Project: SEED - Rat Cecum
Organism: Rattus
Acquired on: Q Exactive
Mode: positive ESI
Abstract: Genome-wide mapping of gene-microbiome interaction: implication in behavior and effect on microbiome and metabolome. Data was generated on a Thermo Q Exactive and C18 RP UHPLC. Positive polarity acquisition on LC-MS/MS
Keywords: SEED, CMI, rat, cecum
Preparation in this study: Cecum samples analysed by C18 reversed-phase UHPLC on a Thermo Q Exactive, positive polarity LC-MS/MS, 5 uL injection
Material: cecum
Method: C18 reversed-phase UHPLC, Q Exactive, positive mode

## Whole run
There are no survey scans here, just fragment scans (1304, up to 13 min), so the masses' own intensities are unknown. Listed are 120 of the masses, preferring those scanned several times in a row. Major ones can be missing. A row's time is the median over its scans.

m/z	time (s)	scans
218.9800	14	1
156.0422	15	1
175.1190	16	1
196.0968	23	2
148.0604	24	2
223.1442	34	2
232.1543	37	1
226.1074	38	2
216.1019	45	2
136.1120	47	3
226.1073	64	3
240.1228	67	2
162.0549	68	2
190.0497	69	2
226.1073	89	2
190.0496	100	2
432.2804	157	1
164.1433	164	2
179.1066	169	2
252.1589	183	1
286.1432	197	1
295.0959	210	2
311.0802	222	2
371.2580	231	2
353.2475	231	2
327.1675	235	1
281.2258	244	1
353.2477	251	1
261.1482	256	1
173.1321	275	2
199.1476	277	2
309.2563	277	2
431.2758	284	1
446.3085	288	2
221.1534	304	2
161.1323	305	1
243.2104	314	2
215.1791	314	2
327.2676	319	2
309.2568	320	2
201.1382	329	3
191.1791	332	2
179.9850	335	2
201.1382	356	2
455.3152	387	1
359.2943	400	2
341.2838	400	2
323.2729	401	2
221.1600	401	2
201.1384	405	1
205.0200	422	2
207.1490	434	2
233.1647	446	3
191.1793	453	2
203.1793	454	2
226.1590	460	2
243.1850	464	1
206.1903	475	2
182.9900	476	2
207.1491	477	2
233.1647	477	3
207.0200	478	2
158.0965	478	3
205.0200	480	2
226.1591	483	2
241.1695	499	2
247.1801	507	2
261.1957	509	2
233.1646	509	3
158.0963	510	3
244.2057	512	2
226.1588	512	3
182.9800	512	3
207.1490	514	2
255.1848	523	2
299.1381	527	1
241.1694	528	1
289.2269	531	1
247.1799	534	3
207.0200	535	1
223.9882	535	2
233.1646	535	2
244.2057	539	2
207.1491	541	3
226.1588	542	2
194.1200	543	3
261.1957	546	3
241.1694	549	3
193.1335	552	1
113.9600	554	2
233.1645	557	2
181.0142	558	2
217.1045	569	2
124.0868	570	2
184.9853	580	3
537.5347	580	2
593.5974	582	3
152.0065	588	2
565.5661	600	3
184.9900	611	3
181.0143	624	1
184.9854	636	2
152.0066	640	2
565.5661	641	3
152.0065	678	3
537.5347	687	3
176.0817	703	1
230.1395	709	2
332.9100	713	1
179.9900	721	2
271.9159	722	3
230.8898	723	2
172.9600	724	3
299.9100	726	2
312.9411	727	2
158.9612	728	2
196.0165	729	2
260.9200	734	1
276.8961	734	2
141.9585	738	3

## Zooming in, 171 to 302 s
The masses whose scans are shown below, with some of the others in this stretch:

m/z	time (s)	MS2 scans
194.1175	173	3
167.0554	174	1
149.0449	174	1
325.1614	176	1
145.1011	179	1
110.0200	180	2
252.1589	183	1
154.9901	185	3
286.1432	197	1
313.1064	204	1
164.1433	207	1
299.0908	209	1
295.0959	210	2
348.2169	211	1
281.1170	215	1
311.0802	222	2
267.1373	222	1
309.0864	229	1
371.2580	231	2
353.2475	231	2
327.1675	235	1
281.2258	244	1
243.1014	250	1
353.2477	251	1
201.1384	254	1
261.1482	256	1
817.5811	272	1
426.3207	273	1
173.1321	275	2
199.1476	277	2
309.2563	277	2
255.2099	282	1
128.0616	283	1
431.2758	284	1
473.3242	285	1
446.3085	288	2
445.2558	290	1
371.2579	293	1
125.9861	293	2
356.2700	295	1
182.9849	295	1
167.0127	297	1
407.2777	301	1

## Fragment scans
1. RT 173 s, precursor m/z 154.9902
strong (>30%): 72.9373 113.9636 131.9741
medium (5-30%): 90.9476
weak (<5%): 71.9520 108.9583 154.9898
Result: Reads as inorganic or metal-containing ion.

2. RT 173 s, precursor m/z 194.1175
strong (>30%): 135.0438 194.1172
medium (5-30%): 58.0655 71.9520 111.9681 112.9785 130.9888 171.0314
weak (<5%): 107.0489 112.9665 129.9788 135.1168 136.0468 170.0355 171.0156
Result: C11H16NO2+; most likely C11H16NO2 as [M]+. No structure assigned.
Structure candidates for C11H16NO2 [M]+, most likely first: (4-carboxyphenyl)methyl-trimethylazanium, C[N+](C)(C)Cc1ccc(C(=O)O)cc1: 0.48; (3-carboxyphenyl)methyl-trimethylazanium, C[N+](C)(C)Cc1cccc(C(=O)O)c1: 0.03; something else: 0.49
Annotated peaks: 194.1172 precursor; 135.0438 C8H7O2+ (C3H9N lost); 58.0655 C3H8N+ (C8H8O2 lost)

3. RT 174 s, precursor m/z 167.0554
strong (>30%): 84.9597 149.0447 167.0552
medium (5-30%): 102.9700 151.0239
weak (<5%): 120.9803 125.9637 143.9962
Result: Best ion formula, uncertain: C6H7N4O2+. A better scan would help confirm this.

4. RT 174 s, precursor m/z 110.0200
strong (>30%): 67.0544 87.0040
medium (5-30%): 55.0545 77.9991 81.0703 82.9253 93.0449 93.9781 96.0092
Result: Reads as inorganic or metal-containing ion. A better scan would help confirm this.

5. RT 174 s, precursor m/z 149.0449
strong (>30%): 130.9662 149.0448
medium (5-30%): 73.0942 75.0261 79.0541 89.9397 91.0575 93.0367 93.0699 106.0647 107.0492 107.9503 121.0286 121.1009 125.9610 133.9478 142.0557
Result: Low-mass fragments fit 79.0541 C6H7+. No confident formula. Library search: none.

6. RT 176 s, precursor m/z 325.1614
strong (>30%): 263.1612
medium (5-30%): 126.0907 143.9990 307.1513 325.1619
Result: The ion is C15H26NaO6+. A better scan would help confirm this.
Annotated peaks: 325.1619 precursor; 307.1513 C15H24NaO5+ (H2O lost); 263.1612 C14H24NaO3+ (CH2O3 lost)

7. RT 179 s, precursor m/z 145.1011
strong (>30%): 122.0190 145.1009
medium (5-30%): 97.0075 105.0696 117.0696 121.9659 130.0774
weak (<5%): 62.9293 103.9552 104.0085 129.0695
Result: The ion is C11H13+. May be an in-source fragment. Much of the strong signal is not assigned to this ion.

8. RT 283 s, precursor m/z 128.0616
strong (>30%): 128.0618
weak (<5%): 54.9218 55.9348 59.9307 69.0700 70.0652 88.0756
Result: Reads as inorganic or metal-containing ion. A better scan would help confirm this.

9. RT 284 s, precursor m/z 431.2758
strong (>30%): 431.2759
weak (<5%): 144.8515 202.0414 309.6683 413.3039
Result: The ion is C24H40NaO5+. A better scan would help confirm this.

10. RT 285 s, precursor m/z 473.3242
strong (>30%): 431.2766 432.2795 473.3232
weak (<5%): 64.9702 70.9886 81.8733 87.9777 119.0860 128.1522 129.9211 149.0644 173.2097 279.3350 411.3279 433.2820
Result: Best ion formula, uncertain: C27H46NaO5+.
Annotated peaks: 473.3232 precursor; 431.2766 C24H40NaO5+ (C3H6 lost); 119.0860 C9H11+

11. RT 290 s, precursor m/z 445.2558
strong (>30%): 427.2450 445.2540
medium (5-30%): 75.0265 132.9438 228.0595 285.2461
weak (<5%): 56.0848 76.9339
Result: Best ion formula, uncertain: C24H38NaO6+.
Annotated peaks: 445.2540 precursor; 427.2450 C24H36NaO5+ (H2O lost)

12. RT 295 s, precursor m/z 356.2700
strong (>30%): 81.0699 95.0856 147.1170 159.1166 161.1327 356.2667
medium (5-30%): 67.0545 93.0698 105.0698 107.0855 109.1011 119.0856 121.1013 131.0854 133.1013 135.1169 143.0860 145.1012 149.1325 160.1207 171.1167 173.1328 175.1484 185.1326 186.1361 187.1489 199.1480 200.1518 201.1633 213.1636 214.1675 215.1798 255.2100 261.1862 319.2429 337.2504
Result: Low-mass fragments fit 173.1328 C13H17+, 171.1167 C13H15+, 161.1327 C12H17+, 159.1166 C12H15+, 149.1325 C11H17+, 147.1170 C11H15+, 145.1012 C11H13+, 143.0860 C11H11+, 135.1169 C10H15+, 133.1013 C10H13+, 131.0854 C10H11+, 121.1013 C9H13+, 119.0856 C9H11+, 109.1011 C8H13+, 107.0855 C8H11+, 105.0698 C8H9+, 95.0856 C7H11+, 93.0698 C7H9+, 81.0699 C6H9+, 67.0545 C5H7+. Tentative formulas, best first: C22H34N3O+, score 0.17. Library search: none.

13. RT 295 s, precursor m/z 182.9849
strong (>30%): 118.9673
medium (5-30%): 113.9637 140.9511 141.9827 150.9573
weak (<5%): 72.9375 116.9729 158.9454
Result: Reads as inorganic or metal-containing ion.

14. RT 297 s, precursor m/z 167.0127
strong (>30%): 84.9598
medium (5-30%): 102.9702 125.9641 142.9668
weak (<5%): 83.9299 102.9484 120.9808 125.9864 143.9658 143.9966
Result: Reads as inorganic or metal-containing ion.

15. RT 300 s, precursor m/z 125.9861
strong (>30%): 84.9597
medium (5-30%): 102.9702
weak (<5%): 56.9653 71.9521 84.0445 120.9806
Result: Reads as calcium adduct ion (CaC3H4NO2+).

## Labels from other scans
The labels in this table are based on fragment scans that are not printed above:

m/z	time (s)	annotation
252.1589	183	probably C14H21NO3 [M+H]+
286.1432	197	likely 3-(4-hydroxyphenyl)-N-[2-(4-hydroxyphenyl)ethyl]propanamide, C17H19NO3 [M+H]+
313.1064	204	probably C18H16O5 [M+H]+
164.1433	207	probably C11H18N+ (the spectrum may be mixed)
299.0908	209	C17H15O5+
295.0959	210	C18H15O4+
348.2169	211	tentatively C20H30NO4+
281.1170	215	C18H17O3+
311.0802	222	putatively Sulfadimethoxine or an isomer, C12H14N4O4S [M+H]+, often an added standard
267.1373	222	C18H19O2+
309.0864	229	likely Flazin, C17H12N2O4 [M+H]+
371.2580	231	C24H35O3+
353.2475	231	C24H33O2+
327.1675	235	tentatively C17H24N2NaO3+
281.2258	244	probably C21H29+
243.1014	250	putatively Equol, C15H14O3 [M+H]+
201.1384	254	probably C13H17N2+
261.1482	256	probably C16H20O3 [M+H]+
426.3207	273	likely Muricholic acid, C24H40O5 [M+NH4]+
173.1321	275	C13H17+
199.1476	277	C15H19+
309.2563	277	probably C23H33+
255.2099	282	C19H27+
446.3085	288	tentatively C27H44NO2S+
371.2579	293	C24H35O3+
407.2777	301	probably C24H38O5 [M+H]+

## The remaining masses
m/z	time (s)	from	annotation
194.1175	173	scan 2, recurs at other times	probably C11H16NO2 [M]+ (perhaps background, or a peak's tail)
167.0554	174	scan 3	tentatively C6H7N4O2+
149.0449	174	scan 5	no label
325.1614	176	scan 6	probably C15H26NaO6+
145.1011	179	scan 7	probably C11H13+ (the spectrum may be mixed)
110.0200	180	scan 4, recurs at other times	probably an inorganic or metal-containing ion (perhaps background, or a peak's tail)
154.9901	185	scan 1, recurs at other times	probably an inorganic or metal-containing ion (perhaps background, or a peak's tail)
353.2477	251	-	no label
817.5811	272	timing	probably [2M+H]+ of the molecule that gives 426.3207 (likely Muricholic acid)
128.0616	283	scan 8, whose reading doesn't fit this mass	no label
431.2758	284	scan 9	probably C24H40NaO5+
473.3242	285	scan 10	tentatively C27H46NaO5+
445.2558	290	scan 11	tentatively C24H38NaO6+
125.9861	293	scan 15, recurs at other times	probably a calcium adduct ion (perhaps background, or a peak's tail)
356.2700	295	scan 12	no label
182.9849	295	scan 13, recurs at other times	probably an inorganic or metal-containing ion (perhaps background, or a peak's tail)
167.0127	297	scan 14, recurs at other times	probably an inorganic or metal-containing ion (perhaps background, or a peak's tail)

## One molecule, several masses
- At 273 s, 2 masses probably come from one molecule, likely Muricholic acid (C24H40O5): 426.3207 [M+NH4]+ and 817.5811 [2M+H]+.